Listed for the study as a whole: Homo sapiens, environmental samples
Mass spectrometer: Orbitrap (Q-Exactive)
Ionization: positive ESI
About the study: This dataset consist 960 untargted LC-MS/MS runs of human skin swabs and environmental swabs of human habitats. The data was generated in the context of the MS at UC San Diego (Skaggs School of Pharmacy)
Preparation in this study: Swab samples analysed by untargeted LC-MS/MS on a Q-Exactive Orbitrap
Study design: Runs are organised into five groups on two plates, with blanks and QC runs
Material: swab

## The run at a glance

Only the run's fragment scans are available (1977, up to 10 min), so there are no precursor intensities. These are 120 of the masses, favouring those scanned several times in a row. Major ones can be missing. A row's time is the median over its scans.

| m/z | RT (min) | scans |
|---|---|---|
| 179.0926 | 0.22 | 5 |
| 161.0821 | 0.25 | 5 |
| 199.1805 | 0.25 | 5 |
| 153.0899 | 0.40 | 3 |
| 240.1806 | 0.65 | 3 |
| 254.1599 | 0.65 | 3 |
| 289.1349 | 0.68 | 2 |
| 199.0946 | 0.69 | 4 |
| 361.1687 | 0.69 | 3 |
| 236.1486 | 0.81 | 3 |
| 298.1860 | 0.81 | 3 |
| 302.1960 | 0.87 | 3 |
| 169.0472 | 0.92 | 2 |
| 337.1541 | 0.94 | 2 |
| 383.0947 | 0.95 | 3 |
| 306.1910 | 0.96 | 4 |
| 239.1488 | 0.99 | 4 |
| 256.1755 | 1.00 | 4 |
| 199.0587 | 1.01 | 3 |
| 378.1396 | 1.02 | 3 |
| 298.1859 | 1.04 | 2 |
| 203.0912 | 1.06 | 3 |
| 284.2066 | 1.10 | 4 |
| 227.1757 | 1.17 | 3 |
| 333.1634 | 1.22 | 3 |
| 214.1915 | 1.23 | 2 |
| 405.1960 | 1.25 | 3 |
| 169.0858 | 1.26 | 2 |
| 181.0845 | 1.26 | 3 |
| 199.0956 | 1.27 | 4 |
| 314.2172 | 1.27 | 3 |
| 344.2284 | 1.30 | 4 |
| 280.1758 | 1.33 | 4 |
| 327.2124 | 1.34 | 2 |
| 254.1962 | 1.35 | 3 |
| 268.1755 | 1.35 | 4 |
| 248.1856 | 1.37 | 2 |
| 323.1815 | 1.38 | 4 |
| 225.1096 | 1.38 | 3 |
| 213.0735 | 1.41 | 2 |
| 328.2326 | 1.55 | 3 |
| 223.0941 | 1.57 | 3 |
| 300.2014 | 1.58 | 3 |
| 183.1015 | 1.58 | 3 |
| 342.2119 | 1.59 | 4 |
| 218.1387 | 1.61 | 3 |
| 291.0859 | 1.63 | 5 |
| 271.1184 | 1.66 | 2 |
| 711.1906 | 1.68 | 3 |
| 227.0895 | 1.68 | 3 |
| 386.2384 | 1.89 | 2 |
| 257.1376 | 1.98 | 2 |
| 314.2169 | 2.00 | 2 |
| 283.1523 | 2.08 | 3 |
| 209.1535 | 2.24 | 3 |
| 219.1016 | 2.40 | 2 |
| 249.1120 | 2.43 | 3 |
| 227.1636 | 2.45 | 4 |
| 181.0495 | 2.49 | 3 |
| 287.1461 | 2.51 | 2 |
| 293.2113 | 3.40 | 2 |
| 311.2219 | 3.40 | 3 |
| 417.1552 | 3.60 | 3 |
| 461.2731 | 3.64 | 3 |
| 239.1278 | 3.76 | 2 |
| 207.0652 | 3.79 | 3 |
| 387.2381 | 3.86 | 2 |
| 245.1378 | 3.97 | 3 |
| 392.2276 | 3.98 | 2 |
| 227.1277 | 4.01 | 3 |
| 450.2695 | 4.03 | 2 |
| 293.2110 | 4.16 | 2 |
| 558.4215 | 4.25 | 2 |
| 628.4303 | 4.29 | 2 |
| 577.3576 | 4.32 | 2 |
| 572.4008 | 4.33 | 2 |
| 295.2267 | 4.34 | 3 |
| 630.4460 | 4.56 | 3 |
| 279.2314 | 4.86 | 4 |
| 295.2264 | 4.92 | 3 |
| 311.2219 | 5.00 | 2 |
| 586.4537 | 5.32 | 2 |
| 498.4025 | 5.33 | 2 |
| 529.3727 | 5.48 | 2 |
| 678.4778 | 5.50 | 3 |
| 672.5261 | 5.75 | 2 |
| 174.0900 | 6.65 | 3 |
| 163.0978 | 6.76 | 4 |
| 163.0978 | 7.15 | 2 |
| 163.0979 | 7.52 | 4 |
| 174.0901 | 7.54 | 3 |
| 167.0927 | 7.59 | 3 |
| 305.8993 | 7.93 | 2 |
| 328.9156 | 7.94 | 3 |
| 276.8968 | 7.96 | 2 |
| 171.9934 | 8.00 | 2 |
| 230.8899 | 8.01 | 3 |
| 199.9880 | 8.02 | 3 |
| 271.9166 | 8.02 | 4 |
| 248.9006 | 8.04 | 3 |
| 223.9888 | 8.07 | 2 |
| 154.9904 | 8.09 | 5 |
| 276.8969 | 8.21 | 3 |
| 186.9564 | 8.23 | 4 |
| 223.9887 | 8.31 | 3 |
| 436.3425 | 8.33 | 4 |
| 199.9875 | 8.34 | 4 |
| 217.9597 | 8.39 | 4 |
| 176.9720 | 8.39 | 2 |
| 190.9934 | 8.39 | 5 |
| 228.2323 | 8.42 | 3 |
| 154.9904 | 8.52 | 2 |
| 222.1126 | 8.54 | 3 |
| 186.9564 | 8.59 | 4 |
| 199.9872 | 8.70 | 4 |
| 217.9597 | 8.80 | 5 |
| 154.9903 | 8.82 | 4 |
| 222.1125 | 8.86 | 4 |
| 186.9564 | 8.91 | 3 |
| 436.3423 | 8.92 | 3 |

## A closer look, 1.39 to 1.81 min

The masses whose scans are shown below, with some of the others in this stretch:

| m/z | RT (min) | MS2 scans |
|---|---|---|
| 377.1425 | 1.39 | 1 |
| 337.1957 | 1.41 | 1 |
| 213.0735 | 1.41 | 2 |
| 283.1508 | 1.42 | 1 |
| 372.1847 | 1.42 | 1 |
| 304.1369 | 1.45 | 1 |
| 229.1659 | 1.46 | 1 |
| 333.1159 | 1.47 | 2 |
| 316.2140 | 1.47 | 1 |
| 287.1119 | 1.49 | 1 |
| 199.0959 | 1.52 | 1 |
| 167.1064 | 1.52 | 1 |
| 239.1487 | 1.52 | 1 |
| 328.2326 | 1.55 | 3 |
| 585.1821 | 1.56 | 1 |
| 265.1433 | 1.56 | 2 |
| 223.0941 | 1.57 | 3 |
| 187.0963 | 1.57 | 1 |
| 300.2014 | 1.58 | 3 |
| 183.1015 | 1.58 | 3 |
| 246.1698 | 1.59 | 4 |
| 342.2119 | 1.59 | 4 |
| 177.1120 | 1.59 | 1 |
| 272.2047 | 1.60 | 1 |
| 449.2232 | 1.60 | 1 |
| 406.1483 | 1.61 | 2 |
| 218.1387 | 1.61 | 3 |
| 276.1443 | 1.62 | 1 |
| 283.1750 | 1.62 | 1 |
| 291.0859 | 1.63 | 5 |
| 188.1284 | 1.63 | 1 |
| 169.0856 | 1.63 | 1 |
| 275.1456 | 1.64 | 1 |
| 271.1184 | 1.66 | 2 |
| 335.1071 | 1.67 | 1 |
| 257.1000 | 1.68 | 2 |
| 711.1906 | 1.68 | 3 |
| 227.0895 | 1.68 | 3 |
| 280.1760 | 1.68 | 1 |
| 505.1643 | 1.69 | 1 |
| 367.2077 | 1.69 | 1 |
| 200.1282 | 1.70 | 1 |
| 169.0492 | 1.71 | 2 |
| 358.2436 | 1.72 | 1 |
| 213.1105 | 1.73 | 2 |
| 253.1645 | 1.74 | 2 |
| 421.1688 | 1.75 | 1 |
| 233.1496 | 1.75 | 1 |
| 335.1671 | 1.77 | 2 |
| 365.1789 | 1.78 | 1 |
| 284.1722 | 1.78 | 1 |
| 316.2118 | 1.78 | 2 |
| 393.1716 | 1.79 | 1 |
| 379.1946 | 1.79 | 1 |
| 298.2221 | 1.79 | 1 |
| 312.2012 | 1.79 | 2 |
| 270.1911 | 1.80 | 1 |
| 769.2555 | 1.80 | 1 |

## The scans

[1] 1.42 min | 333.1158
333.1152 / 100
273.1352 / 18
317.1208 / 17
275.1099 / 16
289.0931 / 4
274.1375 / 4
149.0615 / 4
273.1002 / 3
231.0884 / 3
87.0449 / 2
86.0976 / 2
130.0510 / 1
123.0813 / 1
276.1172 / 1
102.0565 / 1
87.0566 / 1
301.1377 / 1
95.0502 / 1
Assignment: Ion formula probably C12H22NaO9+. A better scan would help confirm this.

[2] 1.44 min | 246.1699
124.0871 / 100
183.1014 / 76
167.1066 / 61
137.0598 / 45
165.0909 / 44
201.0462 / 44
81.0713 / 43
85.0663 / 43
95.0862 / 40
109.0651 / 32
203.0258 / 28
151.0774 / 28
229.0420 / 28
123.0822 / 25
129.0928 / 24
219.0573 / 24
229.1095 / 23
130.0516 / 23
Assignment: Ion formula probably C12H24NO4+.

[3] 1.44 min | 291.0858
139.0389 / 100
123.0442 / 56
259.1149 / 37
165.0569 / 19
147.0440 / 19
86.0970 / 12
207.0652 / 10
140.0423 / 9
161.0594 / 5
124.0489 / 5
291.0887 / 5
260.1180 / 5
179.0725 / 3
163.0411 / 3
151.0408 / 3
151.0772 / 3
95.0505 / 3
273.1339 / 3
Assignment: Low-mass fragments fit 123.0442 C7H7O2+, 86.0970 C5H12N+.

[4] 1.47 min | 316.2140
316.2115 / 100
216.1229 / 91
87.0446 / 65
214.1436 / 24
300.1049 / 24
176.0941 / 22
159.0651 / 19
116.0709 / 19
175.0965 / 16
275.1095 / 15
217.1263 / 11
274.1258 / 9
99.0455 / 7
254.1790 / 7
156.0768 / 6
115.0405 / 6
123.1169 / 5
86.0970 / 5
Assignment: Low-mass fragments fit 123.1169 C9H15+, 116.0709 C5H10NO2+, 87.0446 C4H7O2+, 86.0970 C5H12N+.

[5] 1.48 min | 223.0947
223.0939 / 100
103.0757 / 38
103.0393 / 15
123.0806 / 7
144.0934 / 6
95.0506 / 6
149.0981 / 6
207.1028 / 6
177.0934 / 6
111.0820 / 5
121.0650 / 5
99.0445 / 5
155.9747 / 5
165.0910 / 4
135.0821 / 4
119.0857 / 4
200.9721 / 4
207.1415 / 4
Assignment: Ion formula probably C10H16NaO4+. A better scan would help confirm this.
Annotated peaks: 223.0939 C10H16NaO4+ (precursor) | 165.0910 C10H13O2+ | 123.0806 C8H11O+ | 121.0650 C8H9O+ | 119.0857 C9H11+ | 103.0757 C5H11O2+ | 103.0393 C4H7O3+ | 99.0445 C5H7O2+

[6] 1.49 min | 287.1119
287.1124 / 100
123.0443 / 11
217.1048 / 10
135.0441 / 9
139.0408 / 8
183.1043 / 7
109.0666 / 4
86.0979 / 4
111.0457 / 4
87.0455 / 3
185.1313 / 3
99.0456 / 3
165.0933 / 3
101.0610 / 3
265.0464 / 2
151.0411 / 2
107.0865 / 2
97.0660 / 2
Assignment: Low-mass fragments fit 123.0443 C7H7O2+.

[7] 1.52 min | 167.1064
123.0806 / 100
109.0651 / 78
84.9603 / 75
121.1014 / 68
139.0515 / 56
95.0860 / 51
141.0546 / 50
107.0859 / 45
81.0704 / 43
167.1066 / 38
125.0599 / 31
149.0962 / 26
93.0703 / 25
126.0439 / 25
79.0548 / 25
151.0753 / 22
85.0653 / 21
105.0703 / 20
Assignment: Likely formula C10H14O2 ([M+H]+, ion C10H15O2+).
Annotated peaks: 167.1066 C10H15O2+ (precursor) | 151.0753 C9H11O2+ | 149.0962 C10H13O+ | 125.0599 C7H9O2+ | 123.0806 C8H11O+ | 121.1014 C9H13+ | 109.0651 C7H9O+ | 107.0859 C8H11+ | 105.0703 C8H9+ | 95.0860 C7H11+ | 93.0703 C7H9+ | 85.0653 C5H9O+ | 81.0704 C6H9+ | 79.0548 C6H7+

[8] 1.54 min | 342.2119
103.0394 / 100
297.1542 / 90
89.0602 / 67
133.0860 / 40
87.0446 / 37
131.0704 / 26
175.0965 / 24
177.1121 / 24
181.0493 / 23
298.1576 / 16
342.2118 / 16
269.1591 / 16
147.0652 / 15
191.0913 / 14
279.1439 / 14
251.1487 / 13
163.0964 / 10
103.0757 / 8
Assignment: Tentatively CCOC(=O)COCCOCCOCCOCCOCCO or a related isomer (C14H28O8, [M+NH4]+).
Annotated peaks: 342.2118 C14H32NO8+ (precursor) | 297.1542 C12H25O8+ | 279.1439 C12H23O7+ | 269.1591 C11H25O7+ | 251.1487 C11H23O6+ | 181.0493 C9H9O4+ | 175.0965 C8H15O4+ | 163.0964 C7H15O4+ | 147.0652 C6H11O4+ | 131.0704 C6H11O3+ | 103.0757 C5H11O2+ | 103.0394 C4H7O3+ | 89.0602 C4H9O2+ | 87.0446 C4H7O2+
Ranked candidates for C14H28O8 [M+NH4]+: CCOC(=O)COCCOCCOCCOCCOCCO, p=42% | not listed, p=58%

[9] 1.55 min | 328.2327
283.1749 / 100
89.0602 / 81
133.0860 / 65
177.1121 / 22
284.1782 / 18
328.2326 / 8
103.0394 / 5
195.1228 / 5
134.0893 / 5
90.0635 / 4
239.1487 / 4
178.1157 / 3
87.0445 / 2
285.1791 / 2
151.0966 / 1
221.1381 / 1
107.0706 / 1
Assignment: Tentatively CCOCCOCCOCCOCCOCCOCCO (C14H30O7, [M+NH4]+). Class: Organooxygen compounds.
Annotated peaks: 328.2326 C14H34NO7+ (precursor) | 283.1749 C12H27O7+ | 239.1487 C10H23O6+ | 195.1228 C8H19O5+ | 103.0394 C4H7O3+ | 89.0602 C4H9O2+
Ranked candidates for C14H30O7 [M+NH4]+: CCOCCOCCOCCOCCOCCOCCO, p=62% | not listed, p=38%

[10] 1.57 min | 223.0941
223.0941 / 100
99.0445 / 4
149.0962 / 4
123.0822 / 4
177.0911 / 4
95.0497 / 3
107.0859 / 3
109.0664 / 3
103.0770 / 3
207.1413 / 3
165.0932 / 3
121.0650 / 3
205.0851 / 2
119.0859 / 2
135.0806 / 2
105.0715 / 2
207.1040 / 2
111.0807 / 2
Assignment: Ion formula C10H16NaO4+; adduct and structure open. A better scan would help confirm this.

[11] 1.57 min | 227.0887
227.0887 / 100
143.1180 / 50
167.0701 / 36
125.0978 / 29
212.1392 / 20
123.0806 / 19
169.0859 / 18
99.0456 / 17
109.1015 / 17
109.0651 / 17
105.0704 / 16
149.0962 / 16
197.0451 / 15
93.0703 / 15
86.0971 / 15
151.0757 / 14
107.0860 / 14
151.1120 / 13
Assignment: Unassigned.

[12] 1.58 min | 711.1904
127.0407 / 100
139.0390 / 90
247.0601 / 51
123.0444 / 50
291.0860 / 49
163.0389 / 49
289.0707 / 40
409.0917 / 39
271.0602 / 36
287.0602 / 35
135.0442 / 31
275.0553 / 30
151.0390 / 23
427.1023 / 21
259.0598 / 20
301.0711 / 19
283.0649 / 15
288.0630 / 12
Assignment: Likely formula C35H34O16 ([M+H]+, ion C35H35O16+). Class: Flavonoids.
Annotated peaks: 427.1023 C22H19O9+ | 409.0917 C22H17O8+ | 301.0711 C16H13O6+ | 291.0860 C15H15O6+ | 289.0707 C15H13O6+ | 275.0553 C14H11O6+ | 271.0602 C15H11O5+ | 259.0598 C14H11O5+ | 247.0601 C13H11O5+ | 163.0389 C9H7O3+ | 151.0390 C8H7O3+ | 139.0390 C7H7O3+ | 135.0442 C8H7O2+ | 123.0444 C7H7O2+
Ranked candidates for C35H34O16 [M+H]+: Oc1cc(O)c2c(c1)OC(c1ccc(O)c(O)c1)C(OC1OCC(O)C(O)C1O)C2c1c(O)cc(O)c2c1OC(c1ccc(O)c(O)c1)C(O)C2 (in silico), p=16% | Oc1cc(O)c2c(c1)OC(c1ccc(O)c(O)c1)C(O)C2c1c(OC2OCC(O)C(O)C2O)cc(O)c2c1OC(c1ccc(O)c(O)c1)C(O)C2, p=6% | not listed, p=78%

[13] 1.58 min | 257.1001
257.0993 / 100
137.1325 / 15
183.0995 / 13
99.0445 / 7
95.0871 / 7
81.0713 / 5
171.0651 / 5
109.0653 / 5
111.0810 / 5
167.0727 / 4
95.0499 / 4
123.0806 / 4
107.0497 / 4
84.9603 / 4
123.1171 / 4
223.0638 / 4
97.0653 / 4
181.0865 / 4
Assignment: Ion formula probably C10H18NaO6+. Another ion of the same compound would help confirm this.

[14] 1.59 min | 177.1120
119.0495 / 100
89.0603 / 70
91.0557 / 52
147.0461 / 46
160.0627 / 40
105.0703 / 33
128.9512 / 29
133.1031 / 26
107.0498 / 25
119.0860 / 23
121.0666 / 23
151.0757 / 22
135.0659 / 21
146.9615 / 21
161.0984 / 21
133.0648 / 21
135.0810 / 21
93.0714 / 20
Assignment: Ion formula probably C8H17O4+. Some main peaks are unassigned, so the spectrum may be mixed.

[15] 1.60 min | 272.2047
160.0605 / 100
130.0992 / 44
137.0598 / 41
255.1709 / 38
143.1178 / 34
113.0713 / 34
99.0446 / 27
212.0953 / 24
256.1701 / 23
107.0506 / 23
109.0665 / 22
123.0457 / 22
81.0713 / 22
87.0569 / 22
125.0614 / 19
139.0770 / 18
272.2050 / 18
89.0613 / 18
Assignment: No confident match or formula.

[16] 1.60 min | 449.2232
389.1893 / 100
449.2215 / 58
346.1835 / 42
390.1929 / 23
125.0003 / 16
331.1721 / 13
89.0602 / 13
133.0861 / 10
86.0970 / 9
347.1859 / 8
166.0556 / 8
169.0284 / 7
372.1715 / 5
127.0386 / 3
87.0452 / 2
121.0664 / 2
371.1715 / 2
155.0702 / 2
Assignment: Low-mass fragments fit 89.0602 C4H9O2+, 86.0970 C5H12N+.

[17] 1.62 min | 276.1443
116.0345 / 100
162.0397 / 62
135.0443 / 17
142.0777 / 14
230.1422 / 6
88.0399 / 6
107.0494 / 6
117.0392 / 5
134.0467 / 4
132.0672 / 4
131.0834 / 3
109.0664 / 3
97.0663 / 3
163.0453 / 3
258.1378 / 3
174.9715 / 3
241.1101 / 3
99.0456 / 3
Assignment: Ion formula probably C12H22NO6+.
Annotated peaks: 162.0397 C5H8NO5+ | 142.0777 C11H10+• | 135.0443 C8H7O2+ | 116.0345 C4H6NO3+ | 107.0494 C7H7O+ | 88.0399 C3H6NO2+

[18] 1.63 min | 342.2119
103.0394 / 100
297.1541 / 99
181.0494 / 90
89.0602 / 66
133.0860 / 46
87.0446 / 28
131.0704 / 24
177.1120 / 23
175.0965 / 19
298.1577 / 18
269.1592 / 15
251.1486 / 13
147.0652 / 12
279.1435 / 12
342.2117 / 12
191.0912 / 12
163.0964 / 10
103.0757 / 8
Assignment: Likely formula C14H28O8 ([M+NH4]+, ion C14H32NO8+).
Annotated peaks: 342.2117 C14H32NO8+ (precursor) | 297.1541 C12H25O8+ | 279.1435 C12H23O7+ | 269.1592 C11H25O7+ | 251.1486 C11H23O6+ | 181.0494 C9H9O4+ | 175.0965 C8H15O4+ | 163.0964 C7H15O4+ | 147.0652 C6H11O4+ | 131.0704 C6H11O3+ | 103.0757 C5H11O2+ | 103.0394 C4H7O3+ | 89.0602 C4H9O2+ | 87.0446 C4H7O2+
Ranked candidates for C14H28O8 [M+NH4]+: CCOC(=O)COCCOCCOCCOCCOCCO, p=12% | not listed, p=88%

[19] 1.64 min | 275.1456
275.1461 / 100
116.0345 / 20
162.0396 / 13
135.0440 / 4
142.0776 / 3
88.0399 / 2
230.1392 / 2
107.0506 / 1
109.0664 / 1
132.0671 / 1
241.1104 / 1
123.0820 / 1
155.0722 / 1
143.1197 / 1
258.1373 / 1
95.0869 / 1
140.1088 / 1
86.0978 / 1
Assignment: Ion formula C11H24NaO6+; adduct and structure open. Another ion of the same compound would help confirm this.

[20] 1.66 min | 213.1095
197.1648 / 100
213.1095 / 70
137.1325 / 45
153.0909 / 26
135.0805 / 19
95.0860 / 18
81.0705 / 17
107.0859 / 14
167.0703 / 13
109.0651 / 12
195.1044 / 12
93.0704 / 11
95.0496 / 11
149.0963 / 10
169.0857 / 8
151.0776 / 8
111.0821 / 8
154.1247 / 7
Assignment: No confident match or formula.

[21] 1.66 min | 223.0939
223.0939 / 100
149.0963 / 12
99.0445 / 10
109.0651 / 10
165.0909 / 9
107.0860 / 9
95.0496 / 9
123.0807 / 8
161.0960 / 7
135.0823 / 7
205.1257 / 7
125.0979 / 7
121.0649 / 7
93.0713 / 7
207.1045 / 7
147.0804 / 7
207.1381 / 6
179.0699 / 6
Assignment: Likely formula C10H16O4 ([M+Na]+, ion C10H16NaO4+).

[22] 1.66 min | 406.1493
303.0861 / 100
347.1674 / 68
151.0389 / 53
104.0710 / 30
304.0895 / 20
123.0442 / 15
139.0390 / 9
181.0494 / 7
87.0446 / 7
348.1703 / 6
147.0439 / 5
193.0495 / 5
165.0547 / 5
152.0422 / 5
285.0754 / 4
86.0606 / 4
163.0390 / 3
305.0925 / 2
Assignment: Likely formula C20H23NO8 ([M+H]+, ion C20H24NO8+).
Annotated peaks: 303.0861 C16H15O6+ | 285.0754 C16H13O5+ | 193.0495 C10H9O4+ | 181.0494 C9H9O4+ | 165.0547 C9H9O3+ | 151.0389 C8H7O3+ | 147.0439 C9H7O2+ | 139.0390 C7H7O3+ | 123.0442 C7H7O2+ | 104.0710 C4H10NO2+ | 87.0446 C4H7O2+
Ranked candidates for C20H23NO8 [M+H]+: O=C(O)CCCNCc1c(O)cc(O)c2c1OC(c1ccc(O)c(O)c1)C(O)C2 (in silico), p=14% | not listed, p=86%

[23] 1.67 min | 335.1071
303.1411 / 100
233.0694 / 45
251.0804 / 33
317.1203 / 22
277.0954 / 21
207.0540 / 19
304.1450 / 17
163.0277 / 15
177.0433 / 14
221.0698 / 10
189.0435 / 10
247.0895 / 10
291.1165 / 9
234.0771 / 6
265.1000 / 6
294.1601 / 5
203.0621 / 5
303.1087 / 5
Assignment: Reads as metal adduct ion.

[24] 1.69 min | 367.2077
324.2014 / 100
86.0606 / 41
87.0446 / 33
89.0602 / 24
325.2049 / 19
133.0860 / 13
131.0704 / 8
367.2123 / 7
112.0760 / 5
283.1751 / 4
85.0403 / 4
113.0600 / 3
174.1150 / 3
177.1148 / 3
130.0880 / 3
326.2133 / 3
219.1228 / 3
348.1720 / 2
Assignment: Candidate ion formulas, none certain: C15H31N2O8+, score 0.24. Low-mass fragments fit 131.0704 C6H11O3+, 112.0760 C6H10NO+, 89.0602 C4H9O2+, 87.0446 C4H7O2+, 86.0606 C4H8NO+. Commonly read as 89.0602 (polyethylene glycol unit), though other structures fit.

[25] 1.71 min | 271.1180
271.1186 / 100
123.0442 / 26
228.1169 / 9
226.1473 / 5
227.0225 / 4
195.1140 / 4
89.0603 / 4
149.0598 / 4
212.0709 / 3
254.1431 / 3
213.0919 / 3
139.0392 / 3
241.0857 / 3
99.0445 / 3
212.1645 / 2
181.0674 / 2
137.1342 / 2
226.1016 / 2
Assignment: Low-mass fragments fit 139.0392 C7H7O3+, 123.0442 C7H7O2+, 99.0445 C5H7O2+, 89.0603 C4H9O2+. Commonly read as 89.0603 (polyethylene glycol unit), though other structures fit.

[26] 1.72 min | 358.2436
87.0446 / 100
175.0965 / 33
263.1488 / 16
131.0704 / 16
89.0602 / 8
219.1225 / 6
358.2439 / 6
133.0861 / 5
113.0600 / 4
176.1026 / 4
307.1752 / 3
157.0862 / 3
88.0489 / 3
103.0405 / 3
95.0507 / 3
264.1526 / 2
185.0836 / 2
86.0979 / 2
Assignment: Ion formula probably C15H36NO8+. A better scan would help confirm this.
Annotated peaks: 358.2439 C15H36NO8+ (precursor) | 263.1488 C12H23O6+ | 175.0965 C8H15O4+ | 131.0704 C6H11O3+ | 113.0600 C6H9O2+ | 89.0602 C4H9O2+ | 87.0446 C4H7O2+

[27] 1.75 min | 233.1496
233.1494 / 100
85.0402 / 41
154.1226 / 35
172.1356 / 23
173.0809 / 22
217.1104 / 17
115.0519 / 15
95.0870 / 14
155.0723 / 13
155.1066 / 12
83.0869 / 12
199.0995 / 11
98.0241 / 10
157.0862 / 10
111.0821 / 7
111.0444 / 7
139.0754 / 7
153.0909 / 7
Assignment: Ion formula probably C10H21N2O4+.
Annotated peaks: 233.1494 C10H21N2O4+ (precursor) | 173.0809 C8H13O4+ | 157.0862 C8H13O3+ | 155.1066 C9H15O2+ | 154.1226 C9H16NO+ | 153.0909 C9H13O2+ | 139.0754 C8H11O2+ | 111.0444 C6H7O2+ | 98.0241 C4H4NO2+ | 85.0402 C3H5N2O+

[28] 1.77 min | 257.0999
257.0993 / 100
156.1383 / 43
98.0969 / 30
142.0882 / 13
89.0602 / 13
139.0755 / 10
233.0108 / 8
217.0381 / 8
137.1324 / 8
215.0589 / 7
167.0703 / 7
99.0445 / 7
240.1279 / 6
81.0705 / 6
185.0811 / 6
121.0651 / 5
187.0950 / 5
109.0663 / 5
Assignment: Ion formula probably C10H18NaO6+. Another ion of the same compound would help confirm this.

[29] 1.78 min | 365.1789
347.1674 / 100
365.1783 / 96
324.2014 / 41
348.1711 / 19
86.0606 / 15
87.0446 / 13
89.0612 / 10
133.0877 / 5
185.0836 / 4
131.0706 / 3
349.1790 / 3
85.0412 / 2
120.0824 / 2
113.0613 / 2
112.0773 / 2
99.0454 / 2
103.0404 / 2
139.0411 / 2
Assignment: Low-mass fragments fit 87.0446 C4H7O2+, 86.0606 C4H8NO+.

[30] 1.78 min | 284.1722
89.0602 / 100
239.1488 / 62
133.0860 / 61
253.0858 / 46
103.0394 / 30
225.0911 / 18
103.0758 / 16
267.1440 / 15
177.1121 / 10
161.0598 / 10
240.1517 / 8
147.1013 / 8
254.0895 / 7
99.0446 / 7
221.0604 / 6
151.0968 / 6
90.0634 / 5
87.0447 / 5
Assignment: Low-mass fragments fit 103.0758 C5H11O2+, 89.0602 C4H9O2+. Commonly read as 89.0602 (polyethylene glycol unit), though other structures fit.

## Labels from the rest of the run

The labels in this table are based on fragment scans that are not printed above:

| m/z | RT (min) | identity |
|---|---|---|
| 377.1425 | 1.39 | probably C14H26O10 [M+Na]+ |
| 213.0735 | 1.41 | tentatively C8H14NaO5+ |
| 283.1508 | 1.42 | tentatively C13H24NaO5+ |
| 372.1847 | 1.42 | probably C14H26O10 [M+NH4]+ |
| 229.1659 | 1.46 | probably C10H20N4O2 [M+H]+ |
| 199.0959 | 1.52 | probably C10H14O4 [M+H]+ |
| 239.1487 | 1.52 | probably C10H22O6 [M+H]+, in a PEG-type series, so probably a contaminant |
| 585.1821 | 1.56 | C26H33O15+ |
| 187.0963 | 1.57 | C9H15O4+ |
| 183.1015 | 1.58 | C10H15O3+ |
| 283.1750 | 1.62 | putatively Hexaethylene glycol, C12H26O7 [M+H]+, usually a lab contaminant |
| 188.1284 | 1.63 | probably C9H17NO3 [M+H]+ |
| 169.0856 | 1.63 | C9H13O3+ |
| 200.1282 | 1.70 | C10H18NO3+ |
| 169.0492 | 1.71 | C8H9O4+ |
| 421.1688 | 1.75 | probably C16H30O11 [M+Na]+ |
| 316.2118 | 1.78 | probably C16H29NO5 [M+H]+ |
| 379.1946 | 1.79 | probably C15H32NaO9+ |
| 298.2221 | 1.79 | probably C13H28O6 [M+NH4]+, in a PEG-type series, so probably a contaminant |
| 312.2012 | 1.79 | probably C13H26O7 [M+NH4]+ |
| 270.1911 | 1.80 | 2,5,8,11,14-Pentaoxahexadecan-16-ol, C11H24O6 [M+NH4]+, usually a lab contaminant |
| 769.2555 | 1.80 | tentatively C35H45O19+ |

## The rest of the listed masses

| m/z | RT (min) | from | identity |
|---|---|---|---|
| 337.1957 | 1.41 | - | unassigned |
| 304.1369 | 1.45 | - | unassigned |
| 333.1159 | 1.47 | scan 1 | tentatively C12H22NaO9+ |
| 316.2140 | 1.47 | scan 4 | unassigned |
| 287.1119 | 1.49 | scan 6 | unassigned |
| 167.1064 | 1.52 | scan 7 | probably C10H14O2 [M+H]+ |
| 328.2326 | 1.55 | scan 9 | tentatively CCOCCOCCOCCOCCOCCOCCO, C14H30O7 [M+NH4]+, usually a lab contaminant |
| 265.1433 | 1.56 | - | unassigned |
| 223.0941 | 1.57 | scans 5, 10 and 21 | probably C10H16O4 [M+Na]+ |
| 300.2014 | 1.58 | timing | probably [M+NH4]+ of the molecule that gives 283.1750 (putatively Hexaethylene glycol), usually a lab contaminant |
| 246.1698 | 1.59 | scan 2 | tentatively C12H24NO4+ |
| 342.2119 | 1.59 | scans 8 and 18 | tentatively CCOC(=O)COCCOCCOCCOCCOCCO or an isomer, C14H28O8 [M+NH4]+, usually a lab contaminant |
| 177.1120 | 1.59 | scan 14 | tentatively C8H17O4+ (the spectrum may be mixed) |
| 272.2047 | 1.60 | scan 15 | unassigned |
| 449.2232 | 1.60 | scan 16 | unassigned |
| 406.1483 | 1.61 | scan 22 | probably C20H23NO8 [M+H]+ |
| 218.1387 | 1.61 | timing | probably [M+NH4]+ of the molecule that gives 223.0941 (C10H16O4) |
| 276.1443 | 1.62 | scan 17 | tentatively C12H22NO6+ |
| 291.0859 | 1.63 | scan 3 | unassigned |
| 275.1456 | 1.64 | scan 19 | probably C11H24NaO6+ |
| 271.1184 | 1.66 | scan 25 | unassigned |
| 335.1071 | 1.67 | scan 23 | probably a metal adduct ion |
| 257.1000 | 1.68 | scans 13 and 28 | tentatively C10H18NaO6+ |
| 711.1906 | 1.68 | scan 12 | probably C35H34O16 [M+H]+ |
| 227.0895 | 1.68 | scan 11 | unassigned |
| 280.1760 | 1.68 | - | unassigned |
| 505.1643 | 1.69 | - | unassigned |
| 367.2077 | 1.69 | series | likely a PEG-type polymer or detergent, in a series 44.026 Da apart in neutral mass |
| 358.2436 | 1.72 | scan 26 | tentatively C15H36NO8+, in a PEG-type series, so probably a contaminant |
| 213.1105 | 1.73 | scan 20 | unassigned |
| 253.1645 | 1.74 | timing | probably [M+H]+ of the molecule that gives 270.1911 (2,5,8,11,14-Pentaoxahexadecan-16-ol), usually a lab contaminant |
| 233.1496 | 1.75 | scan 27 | tentatively C10H21N2O4+ |
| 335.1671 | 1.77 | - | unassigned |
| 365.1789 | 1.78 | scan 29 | unassigned |
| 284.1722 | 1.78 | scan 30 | unassigned |
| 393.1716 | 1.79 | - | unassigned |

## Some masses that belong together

- At 1.57 min, 2 masses probably come from one molecule, C10H16O4: 223.0941 [M+Na]+ and 218.1387 [M+NH4]+.
- At 1.62 min, 2 masses probably come from one molecule, putatively Hexaethylene glycol (C12H26O7), usually a lab contaminant: 283.1750 [M+H]+ and 300.2014 [M+NH4]+.
- At 1.80 min, 2 masses probably come from one molecule, 2,5,8,11,14-Pentaoxahexadecan-16-ol (C11H24O6), usually a lab contaminant: 270.1911 [M+NH4]+ and 253.1645 [M+H]+.